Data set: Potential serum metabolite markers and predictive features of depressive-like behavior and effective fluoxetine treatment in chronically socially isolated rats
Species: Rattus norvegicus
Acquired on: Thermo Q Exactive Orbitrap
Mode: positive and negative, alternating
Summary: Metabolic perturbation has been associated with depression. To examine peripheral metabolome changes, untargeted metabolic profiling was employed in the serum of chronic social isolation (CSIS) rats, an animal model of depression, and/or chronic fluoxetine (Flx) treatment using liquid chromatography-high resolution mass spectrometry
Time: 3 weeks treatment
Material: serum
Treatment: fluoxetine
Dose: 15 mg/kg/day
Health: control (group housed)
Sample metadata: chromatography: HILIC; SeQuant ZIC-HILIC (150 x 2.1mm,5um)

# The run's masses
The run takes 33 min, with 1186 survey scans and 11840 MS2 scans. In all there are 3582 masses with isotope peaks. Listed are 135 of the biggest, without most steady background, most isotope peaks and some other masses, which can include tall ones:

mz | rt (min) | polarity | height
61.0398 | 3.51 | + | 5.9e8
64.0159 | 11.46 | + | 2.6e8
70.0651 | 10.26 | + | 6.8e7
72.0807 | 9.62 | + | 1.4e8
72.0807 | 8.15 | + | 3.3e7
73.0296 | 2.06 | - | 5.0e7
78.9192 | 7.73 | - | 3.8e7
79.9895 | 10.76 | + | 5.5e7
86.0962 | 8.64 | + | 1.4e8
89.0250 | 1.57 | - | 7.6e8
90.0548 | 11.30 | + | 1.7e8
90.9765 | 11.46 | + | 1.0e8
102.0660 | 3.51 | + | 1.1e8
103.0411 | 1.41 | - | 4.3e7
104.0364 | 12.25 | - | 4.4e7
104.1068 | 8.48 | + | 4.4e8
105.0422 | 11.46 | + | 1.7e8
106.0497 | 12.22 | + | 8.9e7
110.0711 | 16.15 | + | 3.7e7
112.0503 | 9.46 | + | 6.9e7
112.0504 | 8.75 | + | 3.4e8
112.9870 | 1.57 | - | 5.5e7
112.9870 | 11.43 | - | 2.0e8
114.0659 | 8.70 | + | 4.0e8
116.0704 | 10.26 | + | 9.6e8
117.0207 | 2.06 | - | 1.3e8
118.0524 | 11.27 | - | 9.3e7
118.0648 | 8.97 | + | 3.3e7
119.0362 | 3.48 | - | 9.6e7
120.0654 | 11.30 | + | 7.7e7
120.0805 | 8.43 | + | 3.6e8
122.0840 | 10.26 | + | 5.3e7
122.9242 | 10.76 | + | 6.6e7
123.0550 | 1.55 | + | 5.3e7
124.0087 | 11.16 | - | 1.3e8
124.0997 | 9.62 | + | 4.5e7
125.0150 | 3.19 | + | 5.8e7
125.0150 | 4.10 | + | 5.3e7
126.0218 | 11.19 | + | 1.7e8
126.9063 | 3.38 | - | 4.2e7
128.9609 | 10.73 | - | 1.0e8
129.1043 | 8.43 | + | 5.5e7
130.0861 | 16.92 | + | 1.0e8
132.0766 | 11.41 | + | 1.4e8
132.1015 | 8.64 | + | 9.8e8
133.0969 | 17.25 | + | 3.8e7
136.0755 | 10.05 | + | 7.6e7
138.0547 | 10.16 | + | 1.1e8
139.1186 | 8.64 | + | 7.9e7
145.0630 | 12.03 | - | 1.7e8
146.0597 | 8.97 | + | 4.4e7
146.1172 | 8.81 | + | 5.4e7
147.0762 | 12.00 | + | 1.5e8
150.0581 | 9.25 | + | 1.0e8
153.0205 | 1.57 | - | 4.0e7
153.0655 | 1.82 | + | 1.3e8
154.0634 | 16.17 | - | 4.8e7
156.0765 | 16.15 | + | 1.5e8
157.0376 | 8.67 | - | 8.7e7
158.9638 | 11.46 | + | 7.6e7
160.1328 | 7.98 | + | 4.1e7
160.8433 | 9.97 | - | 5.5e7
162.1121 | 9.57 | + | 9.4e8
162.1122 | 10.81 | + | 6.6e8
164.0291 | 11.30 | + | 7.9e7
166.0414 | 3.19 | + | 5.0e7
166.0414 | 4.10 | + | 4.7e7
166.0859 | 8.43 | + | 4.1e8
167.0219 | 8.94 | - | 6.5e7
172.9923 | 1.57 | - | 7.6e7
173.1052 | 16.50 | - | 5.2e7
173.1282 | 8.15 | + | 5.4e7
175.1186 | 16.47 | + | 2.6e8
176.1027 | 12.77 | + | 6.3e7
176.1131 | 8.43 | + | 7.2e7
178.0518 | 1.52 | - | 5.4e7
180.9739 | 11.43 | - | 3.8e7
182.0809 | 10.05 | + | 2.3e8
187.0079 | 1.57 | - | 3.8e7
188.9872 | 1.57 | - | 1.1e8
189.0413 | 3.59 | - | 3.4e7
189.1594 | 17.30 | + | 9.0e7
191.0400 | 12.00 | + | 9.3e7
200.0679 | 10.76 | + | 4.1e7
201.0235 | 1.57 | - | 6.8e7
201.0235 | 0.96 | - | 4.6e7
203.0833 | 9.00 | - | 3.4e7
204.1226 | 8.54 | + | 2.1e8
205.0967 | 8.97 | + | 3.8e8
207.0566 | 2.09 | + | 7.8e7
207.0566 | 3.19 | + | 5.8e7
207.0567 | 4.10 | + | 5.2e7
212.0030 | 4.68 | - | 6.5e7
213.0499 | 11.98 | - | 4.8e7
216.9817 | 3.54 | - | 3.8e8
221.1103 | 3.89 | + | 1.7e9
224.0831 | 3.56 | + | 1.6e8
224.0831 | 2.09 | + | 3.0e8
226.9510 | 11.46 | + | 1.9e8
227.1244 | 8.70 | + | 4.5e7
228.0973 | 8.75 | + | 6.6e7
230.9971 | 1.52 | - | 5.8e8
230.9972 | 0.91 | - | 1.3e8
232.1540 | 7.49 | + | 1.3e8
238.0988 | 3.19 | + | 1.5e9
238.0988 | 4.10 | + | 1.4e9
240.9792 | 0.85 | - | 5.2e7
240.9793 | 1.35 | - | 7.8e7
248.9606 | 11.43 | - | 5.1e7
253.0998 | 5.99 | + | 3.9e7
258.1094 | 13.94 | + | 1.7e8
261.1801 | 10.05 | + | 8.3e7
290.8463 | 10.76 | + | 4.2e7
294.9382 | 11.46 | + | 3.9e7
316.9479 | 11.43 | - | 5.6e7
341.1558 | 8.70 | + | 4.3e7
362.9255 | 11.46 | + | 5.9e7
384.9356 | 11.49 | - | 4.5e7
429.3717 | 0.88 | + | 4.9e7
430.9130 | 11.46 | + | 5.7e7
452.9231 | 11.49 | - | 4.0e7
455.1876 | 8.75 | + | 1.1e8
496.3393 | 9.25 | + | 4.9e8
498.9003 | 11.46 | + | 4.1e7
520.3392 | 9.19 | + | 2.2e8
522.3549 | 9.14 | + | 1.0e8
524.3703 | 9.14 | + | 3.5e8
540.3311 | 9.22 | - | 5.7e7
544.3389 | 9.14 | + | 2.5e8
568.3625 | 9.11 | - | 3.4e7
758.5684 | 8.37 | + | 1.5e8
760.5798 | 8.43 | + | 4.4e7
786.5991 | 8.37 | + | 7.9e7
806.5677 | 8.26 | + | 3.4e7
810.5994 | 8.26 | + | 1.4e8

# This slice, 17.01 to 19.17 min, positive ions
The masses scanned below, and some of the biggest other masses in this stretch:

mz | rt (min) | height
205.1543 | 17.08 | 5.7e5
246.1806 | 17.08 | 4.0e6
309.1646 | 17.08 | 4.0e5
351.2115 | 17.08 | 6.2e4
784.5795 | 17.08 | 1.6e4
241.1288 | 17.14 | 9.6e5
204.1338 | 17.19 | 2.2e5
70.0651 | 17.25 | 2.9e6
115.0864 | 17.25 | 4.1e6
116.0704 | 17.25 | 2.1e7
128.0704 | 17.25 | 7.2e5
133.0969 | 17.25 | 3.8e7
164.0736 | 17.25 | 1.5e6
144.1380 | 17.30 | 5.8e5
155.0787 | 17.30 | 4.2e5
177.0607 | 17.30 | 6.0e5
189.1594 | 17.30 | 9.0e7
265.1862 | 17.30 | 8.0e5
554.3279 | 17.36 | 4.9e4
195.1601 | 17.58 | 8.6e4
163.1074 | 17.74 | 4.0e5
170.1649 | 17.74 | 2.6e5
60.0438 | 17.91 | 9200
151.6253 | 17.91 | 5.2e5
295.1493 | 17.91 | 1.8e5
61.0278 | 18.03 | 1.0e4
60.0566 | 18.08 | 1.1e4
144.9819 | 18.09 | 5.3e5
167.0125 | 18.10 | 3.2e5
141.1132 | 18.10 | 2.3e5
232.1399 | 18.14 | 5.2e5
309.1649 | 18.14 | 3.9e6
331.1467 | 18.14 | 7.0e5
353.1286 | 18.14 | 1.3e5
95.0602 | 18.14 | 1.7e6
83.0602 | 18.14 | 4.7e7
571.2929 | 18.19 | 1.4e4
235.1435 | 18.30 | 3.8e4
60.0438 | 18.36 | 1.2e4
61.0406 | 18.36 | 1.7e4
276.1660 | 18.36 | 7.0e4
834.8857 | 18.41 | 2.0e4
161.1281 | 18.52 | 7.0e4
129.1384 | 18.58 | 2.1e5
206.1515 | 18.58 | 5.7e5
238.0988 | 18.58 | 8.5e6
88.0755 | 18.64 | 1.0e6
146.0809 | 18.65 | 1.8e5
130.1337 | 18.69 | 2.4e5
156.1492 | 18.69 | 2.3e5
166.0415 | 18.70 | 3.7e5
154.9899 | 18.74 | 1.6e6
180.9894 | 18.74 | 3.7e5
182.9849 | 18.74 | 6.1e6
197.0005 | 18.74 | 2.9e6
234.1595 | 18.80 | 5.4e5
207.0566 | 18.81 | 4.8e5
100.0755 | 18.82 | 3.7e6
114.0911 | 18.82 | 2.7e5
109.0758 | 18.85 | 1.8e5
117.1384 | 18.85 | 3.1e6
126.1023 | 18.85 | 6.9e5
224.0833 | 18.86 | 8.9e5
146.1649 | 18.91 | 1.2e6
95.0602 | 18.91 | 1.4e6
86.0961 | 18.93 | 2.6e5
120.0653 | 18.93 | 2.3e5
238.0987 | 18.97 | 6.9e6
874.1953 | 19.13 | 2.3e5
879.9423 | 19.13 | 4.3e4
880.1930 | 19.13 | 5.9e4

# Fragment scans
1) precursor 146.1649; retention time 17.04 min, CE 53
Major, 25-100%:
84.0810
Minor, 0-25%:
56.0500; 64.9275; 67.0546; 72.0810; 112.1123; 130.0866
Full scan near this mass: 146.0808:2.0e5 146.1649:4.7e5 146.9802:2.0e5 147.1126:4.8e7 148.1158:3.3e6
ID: [M+H]+ of C7H19N3, probably spermidine, NCCCCNCCCN. Some main peaks are unassigned, so the spectrum may be mixed.

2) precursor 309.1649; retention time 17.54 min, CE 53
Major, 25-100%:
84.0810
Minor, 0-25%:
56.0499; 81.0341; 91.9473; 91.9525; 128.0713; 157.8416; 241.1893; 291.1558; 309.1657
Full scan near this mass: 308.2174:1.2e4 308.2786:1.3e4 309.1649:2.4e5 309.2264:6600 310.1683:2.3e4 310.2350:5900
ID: [M+H]+ of C12H24N2O7; best candidate, uncertain: fructosyl-lysine, NC(CCCCNCC(=O)C(O)C(O)C(O)CO)C(=O)O. Class: Carboxylic acids and derivatives.
Structure candidates for C12H24N2O7 [M+H]+, most likely first:
  fructosyl-lysine, NC(CCCCNCC(=O)C(O)C(O)C(O)CO)C(=O)O, p=65%
  other, p=35%
Peaks:
  m/z 56.0499 C3H6N+
  m/z 81.0341 C5H5O+
  m/z 84.0810 C5H10N+
  m/z 128.0713 C6H10NO2+
  m/z 291.1558 C12H23N2O6+
  m/z 309.1657 C12H25N2O7+ precursor

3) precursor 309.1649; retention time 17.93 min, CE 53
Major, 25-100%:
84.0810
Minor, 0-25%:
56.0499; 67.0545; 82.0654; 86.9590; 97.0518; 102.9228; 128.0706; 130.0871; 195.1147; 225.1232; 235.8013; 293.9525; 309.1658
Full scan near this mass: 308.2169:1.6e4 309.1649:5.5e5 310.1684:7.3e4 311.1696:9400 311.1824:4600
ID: [M+H]+ of C12H24N2O7; best candidate, uncertain: fructosyl-lysine, NC(CCCCNCC(=O)C(O)C(O)C(O)CO)C(=O)O.
Structure candidates for C12H24N2O7 [M+H]+, most likely first:
  fructosyl-lysine, NC(CCCCNCC(=O)C(O)C(O)C(O)CO)C(=O)O, p=67%
  other, p=33%
Peaks:
  m/z 56.0499 C3H6N+
  m/z 67.0545 C5H7+
  m/z 82.0654 C5H8N+
  m/z 84.0810 C5H10N+
  m/z 128.0706 C6H10NO2+
  m/z 130.0871 C6H12NO2+
  m/z 225.1232 C11H17N2O3+
  m/z 309.1658 C12H25N2O7+ precursor

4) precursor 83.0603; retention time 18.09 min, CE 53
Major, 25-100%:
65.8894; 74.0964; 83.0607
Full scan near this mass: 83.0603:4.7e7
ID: Ion formula C4H7N2+; adduct and structure open. This scan alone may not settle the call.

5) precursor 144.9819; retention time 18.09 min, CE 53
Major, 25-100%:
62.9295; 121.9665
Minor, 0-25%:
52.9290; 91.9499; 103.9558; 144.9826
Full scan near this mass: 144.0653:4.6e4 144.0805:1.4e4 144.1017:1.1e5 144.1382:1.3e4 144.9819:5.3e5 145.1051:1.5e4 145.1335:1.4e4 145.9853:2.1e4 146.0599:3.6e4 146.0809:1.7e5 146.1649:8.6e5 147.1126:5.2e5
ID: Reads as inorganic or metal-containing ion.

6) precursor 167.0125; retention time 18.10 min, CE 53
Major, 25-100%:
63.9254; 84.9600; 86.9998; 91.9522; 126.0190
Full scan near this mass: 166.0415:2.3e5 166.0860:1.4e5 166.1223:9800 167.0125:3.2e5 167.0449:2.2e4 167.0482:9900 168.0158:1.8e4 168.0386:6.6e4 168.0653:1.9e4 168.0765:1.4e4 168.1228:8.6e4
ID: Reads as inorganic or metal-containing ion. This scan alone may not settle the call.

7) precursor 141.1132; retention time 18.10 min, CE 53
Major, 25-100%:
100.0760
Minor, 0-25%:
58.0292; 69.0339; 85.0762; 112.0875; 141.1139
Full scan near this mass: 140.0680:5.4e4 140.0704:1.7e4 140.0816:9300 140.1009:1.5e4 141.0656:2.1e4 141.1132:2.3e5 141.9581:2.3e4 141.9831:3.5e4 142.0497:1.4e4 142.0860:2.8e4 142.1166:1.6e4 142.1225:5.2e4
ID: Best ion formula, uncertain: C6H13N4+. Some main peaks are unassigned, so the spectrum may be mixed.

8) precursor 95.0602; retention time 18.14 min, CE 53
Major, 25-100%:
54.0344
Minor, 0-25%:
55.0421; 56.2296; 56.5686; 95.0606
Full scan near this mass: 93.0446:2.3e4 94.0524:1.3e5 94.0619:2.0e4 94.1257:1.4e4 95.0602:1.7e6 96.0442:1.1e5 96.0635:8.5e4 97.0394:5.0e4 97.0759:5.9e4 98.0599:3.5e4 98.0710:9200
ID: Ion formula C5H7N2+; adduct and structure open.
Peaks:
  m/z 54.0344 C3H4N+
  m/z 95.0606 C5H7N2+ precursor

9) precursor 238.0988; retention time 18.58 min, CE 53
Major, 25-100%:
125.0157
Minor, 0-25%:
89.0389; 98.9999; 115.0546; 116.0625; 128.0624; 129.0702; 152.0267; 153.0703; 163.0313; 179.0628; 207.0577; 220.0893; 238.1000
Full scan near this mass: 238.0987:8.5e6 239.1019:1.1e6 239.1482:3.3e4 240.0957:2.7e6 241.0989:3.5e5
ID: Ketamine, C13H16ClNO, [M+H]+, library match (level 2). SMILES CNC1(c2ccccc2Cl)CCCCC1=O. Belongs to Benzenoids / Benzene and substituted derivatives.
Peaks:
  m/z 89.0389 C7H5+
  m/z 98.9999 C5H4Cl+
  m/z 115.0546 C9H7+
  m/z 125.0157 C7H6Cl+ chlorobenzyl
  m/z 128.0624 C10H8+•
  m/z 129.0702 C10H9+
  m/z 152.0267 C8H7ClN+
  m/z 163.0313 C10H8Cl+
  m/z 238.1000 C13H17ClNO+ precursor

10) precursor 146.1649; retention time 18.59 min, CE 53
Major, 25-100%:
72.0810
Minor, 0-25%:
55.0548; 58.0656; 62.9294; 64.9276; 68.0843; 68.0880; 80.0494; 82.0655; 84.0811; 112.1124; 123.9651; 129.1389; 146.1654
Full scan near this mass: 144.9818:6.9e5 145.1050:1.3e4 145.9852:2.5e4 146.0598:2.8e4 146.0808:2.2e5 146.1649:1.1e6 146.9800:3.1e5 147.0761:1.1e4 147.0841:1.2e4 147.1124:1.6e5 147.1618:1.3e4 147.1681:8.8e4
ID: Putatively spermidine (C7H19N3, [M+H]+): C(CCN)NCCCCN. Compound class: Organic nitrogen compounds > Organonitrogen compounds.
Peaks:
  m/z 58.0656 C3H8N+
  m/z 72.0810 C4H10N+ (*CCCCN)
  m/z 146.1654 C7H20N3+ precursor

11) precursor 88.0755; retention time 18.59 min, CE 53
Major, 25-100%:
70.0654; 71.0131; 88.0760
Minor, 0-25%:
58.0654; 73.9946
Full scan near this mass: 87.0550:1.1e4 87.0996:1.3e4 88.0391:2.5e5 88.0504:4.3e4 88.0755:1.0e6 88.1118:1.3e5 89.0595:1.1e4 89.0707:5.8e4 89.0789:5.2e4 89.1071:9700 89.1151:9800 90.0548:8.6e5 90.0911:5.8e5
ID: Ion C4H10NO+, likely [M+H]+ of C4H9NO; structure open.
Structure candidates for C4H9NO [M+H]+, most likely first:
  2-(1-Aziridinyl)ethanol, OCCN1CC1, p=17%
  pyrrolidin-3-ol, OC1CCNC1, p=6%
  Morpholine, C1COCCN1, p=6%
  3-aminobutan-2-one, CC(=O)C(C)N, p=4%
  other, p=67%
Peaks:
  m/z 58.0654 C3H8N+
  m/z 70.0654 C4H8N+
  m/z 88.0760 C4H10NO+ precursor

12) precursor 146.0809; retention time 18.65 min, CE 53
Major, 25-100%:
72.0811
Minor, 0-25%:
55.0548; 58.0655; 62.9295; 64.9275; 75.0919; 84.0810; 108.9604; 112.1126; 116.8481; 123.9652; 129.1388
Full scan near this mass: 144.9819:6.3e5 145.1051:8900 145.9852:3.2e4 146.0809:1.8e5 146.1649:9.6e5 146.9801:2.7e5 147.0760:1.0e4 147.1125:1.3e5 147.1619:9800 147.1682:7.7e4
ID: Ion C6H12NO3+, likely [M+H]+ of C6H11NO3; structure open. Class: Carboxylic acids and derivatives.
Peaks:
  m/z 55.0548 C4H7+
  m/z 58.0655 C3H8N+
  m/z 72.0811 C4H10N+
  m/z 84.0810 C5H10N+

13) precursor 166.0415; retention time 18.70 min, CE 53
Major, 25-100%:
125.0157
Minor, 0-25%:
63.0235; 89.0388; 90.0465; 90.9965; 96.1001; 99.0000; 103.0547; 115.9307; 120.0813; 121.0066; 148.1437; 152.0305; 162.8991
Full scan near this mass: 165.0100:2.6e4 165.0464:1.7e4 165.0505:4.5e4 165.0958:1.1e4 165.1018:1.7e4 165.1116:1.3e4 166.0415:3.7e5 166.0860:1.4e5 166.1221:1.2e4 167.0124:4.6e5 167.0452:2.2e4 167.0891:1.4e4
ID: Ion formula C9H9ClN+; adduct and structure open. Class: Benzene and substituted derivatives.
Peaks:
  m/z 63.0235 C5H3+
  m/z 89.0388 C7H5+
  m/z 90.0465 C7H6+•
  m/z 99.0000 C5H4Cl+
  m/z 103.0547 C8H7+
  m/z 125.0157 C7H6Cl+

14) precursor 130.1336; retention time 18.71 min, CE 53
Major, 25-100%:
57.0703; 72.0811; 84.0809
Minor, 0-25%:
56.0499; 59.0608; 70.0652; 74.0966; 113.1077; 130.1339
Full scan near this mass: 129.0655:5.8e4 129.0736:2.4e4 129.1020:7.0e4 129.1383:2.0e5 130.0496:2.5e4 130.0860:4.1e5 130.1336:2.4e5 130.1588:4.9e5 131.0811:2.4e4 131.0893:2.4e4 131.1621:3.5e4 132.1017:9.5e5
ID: Ion C6H16N3+, likely [M+H]+ of C6H15N3; structure open. Class: Organonitrogen compounds.
Structure candidates for C6H15N3 [M+H]+, most likely first:
  N=CCNCCCCN (in silico), p=20%
  other, p=80%
Peaks:
  m/z 56.0499 C3H6N+
  m/z 57.0703 C4H9+
  m/z 59.0608 C2H7N2+
  m/z 70.0652 C4H8N+
  m/z 72.0811 C4H10N+
  m/z 74.0966 C4H12N+
  m/z 84.0809 C5H10N+
  m/z 113.1077 C6H13N2+
  m/z 130.1339 C6H16N3+ precursor

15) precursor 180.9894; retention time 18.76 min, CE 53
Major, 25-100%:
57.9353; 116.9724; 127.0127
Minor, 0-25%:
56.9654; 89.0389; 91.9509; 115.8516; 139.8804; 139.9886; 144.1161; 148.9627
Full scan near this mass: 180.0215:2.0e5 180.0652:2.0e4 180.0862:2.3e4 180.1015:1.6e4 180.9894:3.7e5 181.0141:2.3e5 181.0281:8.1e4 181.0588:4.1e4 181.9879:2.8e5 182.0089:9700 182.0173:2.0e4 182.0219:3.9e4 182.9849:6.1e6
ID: Reads as inorganic or metal-containing ion.

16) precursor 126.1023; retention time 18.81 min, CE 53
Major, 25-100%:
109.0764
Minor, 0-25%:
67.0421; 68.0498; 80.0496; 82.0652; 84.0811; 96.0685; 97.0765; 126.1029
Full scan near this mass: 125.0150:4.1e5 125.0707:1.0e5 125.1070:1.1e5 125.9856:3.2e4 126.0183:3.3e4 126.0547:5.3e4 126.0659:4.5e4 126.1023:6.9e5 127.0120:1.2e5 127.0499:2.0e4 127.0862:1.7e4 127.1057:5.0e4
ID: Ion C6H12N3+, likely [M+H]+ of C6H11N3; structure open. Class: Organonitrogen compounds.
Peaks:
  m/z 68.0498 C4H6N+
  m/z 80.0496 C5H6N+
  m/z 97.0765 C5H9N2+
  m/z 109.0764 C6H9N2+
  m/z 126.1029 C6H12N3+ precursor

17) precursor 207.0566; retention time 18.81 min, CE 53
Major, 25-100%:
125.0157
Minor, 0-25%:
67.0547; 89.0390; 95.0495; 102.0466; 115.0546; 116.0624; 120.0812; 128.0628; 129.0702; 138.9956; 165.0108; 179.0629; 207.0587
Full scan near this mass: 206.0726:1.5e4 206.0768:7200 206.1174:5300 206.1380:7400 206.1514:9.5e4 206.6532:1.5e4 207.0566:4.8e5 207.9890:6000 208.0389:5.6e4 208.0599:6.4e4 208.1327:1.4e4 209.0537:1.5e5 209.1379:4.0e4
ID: Ion formula C12H12ClO+; adduct and structure open.
Structure candidates for C12H13ClO2 [M+H-H2O]+, most likely first:
  2-(2-chlorophenyl)-2-hydroxycyclohexan-1-one, O=C1CCCCC1(O)c1ccccc1Cl, p=15%
  other, p=85%
Peaks:
  m/z 67.0547 C5H7+
  m/z 89.0390 C7H5+
  m/z 95.0495 C6H7O+
  m/z 102.0466 C8H6+•
  m/z 115.0546 C9H7+
  m/z 116.0624 C9H8+•
  m/z 125.0157 C7H6Cl+
  m/z 128.0628 C10H8+•
  m/z 129.0702 C10H9+
  m/z 138.9956 C7H4ClO+
  m/z 165.0108 C9H6ClO+
  m/z 179.0629 C11H12Cl+
  m/z 207.0587 C12H12ClO+ precursor

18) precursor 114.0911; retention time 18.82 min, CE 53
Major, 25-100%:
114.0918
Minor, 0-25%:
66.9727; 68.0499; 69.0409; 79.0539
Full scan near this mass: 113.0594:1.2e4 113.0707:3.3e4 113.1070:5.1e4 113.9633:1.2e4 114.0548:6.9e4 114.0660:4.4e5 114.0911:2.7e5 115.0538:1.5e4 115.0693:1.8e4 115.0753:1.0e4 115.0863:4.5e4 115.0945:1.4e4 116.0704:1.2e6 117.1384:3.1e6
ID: Ion formula C6H12NO+; adduct and structure open.
Structure candidates for C6H11NO [M+H]+, most likely first:
  8-oxa-3-azabicyclo[3.2.1]octane, C1CC2CNCC1O2, p=12%
  3-oxa-8-azabicyclo[3.2.1]octane, C1CC2COCC1N2, p=7%
  7-oxabicyclo[2.2.1]heptan-2-amine, NC1CC2CCC1O2, p=5%
  other, p=76%
Peaks:
  m/z 68.0499 C4H6N+
  m/z 79.0539 C6H7+
  m/z 114.0918 C6H12NO+ precursor

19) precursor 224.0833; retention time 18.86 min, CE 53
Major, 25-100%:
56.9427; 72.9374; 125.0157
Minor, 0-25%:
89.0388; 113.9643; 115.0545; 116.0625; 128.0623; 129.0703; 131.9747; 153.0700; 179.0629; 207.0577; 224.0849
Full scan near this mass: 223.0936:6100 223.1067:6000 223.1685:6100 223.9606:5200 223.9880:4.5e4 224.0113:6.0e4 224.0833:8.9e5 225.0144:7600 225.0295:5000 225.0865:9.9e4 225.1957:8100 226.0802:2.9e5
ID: Ion formula C12H15ClNO+; adduct and structure open.
Peaks:
  m/z 89.0388 C7H5+
  m/z 115.0545 C9H7+
  m/z 125.0157 C7H6Cl+
  m/z 128.0623 C10H8+•
  m/z 129.0703 C10H9+
  m/z 179.0629 C11H12Cl+
  m/z 207.0577 C12H12ClO+
  m/z 224.0849 C12H15ClNO+ precursor

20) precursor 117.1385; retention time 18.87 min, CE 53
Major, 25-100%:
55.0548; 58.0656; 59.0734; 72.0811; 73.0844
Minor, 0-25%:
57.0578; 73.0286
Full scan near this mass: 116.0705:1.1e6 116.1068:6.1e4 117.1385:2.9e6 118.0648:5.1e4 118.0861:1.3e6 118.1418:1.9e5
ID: Ion formula C6H17N2+; adduct and structure open. Class: Organonitrogen compounds.
Peaks:
  m/z 55.0548 C4H7+
  m/z 58.0656 C3H8N+
  m/z 72.0811 C4H10N+

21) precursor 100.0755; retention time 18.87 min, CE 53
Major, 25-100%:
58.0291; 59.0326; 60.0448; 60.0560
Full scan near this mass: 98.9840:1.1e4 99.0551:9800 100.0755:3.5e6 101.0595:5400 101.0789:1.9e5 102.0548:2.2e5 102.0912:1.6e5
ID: Ion formula C5H10NO+; adduct and structure open.
Peaks:
  m/z 58.0291 C2H4NO+
  m/z 60.0448 C2H6NO+

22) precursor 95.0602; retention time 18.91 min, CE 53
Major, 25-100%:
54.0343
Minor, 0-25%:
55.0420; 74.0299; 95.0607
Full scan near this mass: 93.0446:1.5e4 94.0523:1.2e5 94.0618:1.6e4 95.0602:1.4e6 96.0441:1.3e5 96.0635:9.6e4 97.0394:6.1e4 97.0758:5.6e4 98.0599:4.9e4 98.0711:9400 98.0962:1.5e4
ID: Ion formula C5H7N2+; adduct and structure open.
Peaks:
  m/z 54.0343 C3H4N+
  m/z 95.0607 C5H7N2+ precursor

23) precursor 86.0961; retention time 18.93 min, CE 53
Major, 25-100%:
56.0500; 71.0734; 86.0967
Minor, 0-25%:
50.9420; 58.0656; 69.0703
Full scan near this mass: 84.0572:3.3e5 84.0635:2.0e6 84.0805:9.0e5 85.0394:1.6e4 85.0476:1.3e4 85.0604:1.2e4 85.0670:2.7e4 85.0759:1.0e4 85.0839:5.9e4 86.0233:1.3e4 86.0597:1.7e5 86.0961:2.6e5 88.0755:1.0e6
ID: Ion formula C5H12N+; adduct and structure open. Class: Organonitrogen compounds.
Peaks:
  m/z 56.0500 C3H6N+
  m/z 58.0656 C3H8N+
  m/z 69.0703 C5H9+
  m/z 86.0967 C5H12N+ precursor

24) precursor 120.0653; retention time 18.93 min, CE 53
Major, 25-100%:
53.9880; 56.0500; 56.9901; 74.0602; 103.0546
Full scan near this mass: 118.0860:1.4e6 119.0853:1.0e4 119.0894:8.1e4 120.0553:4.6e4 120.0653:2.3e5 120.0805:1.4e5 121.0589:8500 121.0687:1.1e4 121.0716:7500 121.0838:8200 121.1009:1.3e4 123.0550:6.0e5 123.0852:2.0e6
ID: Ion C4H10NO3+, likely [M+H]+ of C4H9NO3; structure open.
Structure candidates for C4H9NO3 [M+H]+, most likely first:
  N-Methylserine, CNC(CO)C(=O)O, p=7%
  threonine, CC(O)C(N)C(=O)O, p=5%
  2-(hydroxymethylamino)propanoic acid, CC(NCO)C(=O)O, p=4%
  other, p=84%
Peaks:
  m/z 56.0500 C3H6N+
  m/z 74.0602 C3H8NO+

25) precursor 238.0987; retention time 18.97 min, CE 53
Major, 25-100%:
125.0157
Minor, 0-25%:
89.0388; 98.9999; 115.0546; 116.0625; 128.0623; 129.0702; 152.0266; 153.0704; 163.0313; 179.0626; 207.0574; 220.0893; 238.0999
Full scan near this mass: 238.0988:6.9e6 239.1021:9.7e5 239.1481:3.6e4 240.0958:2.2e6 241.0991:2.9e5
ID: Putatively Ketamine (C13H16ClNO, [M+H]+): CNC1(c2ccccc2Cl)CCCCC1=O. (Benzenoids > Benzene and substituted derivatives).
Peaks:
  m/z 89.0388 C7H5+
  m/z 98.9999 C5H4Cl+
  m/z 115.0546 C9H7+
  m/z 125.0157 C7H6Cl+ chlorobenzyl
  m/z 128.0623 C10H8+•
  m/z 129.0702 C10H9+
  m/z 152.0266 C8H7ClN+
  m/z 163.0313 C10H8Cl+
  m/z 238.0999 C13H17ClNO+ precursor

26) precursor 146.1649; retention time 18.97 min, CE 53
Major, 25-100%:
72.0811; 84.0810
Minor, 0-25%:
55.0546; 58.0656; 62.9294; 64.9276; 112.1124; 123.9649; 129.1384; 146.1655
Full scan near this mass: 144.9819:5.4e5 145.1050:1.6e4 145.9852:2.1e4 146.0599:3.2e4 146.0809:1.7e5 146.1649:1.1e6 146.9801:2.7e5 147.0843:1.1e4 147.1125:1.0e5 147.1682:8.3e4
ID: [M+H]+, C7H19N3, C(CCCN)NCCCN, spermidine [level 2]. Compound class: Organic nitrogen compounds > Organonitrogen compounds.
Peaks:
  m/z 58.0656 C3H8N+
  m/z 72.0811 C4H10N+ (*CCCCN)
  m/z 146.1655 C7H20N3+ precursor

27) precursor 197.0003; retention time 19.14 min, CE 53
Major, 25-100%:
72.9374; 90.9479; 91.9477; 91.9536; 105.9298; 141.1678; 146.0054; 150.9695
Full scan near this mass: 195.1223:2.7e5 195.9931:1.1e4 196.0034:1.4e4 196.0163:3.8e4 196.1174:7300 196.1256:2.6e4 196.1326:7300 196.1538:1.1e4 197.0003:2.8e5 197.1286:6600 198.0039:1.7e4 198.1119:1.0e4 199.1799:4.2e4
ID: Reads as inorganic or metal-containing ion.

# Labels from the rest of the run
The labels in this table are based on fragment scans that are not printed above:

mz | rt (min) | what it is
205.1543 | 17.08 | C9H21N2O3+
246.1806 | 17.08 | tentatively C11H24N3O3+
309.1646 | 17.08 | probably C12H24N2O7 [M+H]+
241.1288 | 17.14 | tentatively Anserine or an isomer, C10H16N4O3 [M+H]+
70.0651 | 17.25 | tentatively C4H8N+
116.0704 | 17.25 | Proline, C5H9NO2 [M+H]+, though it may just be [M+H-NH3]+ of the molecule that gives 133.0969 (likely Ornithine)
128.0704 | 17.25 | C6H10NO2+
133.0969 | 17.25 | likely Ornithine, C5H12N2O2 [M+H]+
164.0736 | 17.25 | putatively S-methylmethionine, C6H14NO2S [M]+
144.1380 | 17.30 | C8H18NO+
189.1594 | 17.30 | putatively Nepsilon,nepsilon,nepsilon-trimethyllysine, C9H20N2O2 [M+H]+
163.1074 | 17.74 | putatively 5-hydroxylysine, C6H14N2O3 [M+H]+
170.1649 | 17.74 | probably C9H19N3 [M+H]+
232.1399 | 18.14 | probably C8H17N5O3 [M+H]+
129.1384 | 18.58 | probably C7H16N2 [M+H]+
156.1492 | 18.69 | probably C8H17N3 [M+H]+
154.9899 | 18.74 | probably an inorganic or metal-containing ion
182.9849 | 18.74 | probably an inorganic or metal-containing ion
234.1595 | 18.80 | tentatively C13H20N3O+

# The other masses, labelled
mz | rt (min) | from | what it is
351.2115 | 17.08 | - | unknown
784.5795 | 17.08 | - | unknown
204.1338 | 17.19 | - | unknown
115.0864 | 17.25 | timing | probably [M+H-H2O]+ of the molecule that gives 133.0969 (likely Ornithine)
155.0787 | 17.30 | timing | probably [M+Na]+ of the molecule that gives 133.0969 (likely Ornithine)
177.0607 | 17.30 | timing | probably [M+2Na-H]+ of the molecule that gives 133.0969 (likely Ornithine)
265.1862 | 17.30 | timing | probably [2M+H]+ of the molecule that gives 133.0969 (likely Ornithine)
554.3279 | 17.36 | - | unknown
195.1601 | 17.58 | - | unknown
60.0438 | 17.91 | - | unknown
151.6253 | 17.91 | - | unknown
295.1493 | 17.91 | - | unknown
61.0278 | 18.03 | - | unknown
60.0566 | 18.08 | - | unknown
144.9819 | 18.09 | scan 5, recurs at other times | probably an inorganic or metal-containing ion (perhaps background, or a peak's tail)
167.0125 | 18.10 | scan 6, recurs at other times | probably an inorganic or metal-containing ion (perhaps background, or a peak's tail)
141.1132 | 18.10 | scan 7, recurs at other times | tentatively C6H13N4+ (the spectrum may be mixed) (perhaps background, or a peak's tail)
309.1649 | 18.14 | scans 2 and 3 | tentatively fructosyl-lysine, C12H24N2O7 [M+H]+
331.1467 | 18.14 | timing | probably [M+Na]+ of the molecule that gives 309.1649 (tentatively fructosyl-lysine)
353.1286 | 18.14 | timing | probably [M+2Na-H]+ of the molecule that gives 309.1649 (tentatively fructosyl-lysine)
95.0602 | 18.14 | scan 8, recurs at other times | C5H7N2+ (perhaps background, or a peak's tail)
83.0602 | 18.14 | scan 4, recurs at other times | probably C4H7N2+ (perhaps background, or a peak's tail)
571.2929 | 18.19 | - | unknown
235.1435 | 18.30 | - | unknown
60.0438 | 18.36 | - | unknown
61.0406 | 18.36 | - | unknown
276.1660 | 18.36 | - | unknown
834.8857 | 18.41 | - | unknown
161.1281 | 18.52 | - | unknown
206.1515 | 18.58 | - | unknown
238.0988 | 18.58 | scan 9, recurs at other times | putatively Ketamine, C13H16ClNO [M+H]+ (perhaps background, or a peak's tail)
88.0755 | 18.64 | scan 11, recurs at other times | probably C4H9NO [M+H]+ (perhaps background, or a peak's tail)
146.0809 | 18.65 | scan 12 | probably C6H11NO3 [M+H]+
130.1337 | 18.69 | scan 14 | probably C6H15N3 [M+H]+
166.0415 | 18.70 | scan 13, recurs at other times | C9H9ClN+ (perhaps background, or a peak's tail)
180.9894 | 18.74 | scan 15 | probably an inorganic or metal-containing ion
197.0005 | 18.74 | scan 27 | probably an inorganic or metal-containing ion
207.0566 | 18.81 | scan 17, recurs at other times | C12H12ClO+ (perhaps background, or a peak's tail)
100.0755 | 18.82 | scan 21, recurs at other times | C5H10NO+ (perhaps background, or a peak's tail)
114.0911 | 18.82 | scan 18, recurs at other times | C6H12NO+ (perhaps background, or a peak's tail)
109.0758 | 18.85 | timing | probably [M+H-NH3]+ of the molecule that gives 126.1023 (C6H11N3)
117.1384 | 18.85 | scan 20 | C6H17N2+
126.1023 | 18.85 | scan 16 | probably C6H11N3 [M+H]+
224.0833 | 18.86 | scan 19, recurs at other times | C12H15ClNO+ (perhaps background, or a peak's tail)
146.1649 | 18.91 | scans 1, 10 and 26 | likely spermidine, C7H19N3 [M+H]+ (the spectrum may be mixed)
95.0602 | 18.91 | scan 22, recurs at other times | C5H7N2+ (perhaps background, or a peak's tail)
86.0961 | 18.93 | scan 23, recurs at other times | C5H12N+ (perhaps background, or a peak's tail)
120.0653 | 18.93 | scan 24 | probably C4H9NO3 [M+H]+
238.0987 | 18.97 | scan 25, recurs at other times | putatively Ketamine, C13H16ClNO [M+H]+ (perhaps background, or a peak's tail)
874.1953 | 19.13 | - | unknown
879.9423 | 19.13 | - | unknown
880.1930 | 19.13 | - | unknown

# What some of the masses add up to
- At 17.25 min, 5 masses probably come from one molecule, likely Ornithine (C5H12N2O2): 133.0969 [M+H]+, 155.0787 [M+Na]+, 115.0864 [M+H-H2O]+, 177.0607 [M+2Na-H]+ and 265.1862 [2M+H]+.
- At 18.14 min, 3 masses probably come from one molecule, tentatively fructosyl-lysine (C12H24N2O7): 309.1649 [M+H]+, 331.1467 [M+Na]+ and 353.1286 [M+2Na-H]+.
- At 18.85 min, 2 masses probably come from one molecule, C6H11N3: 126.1023 [M+H]+ and 109.0758 [M+H-NH3]+.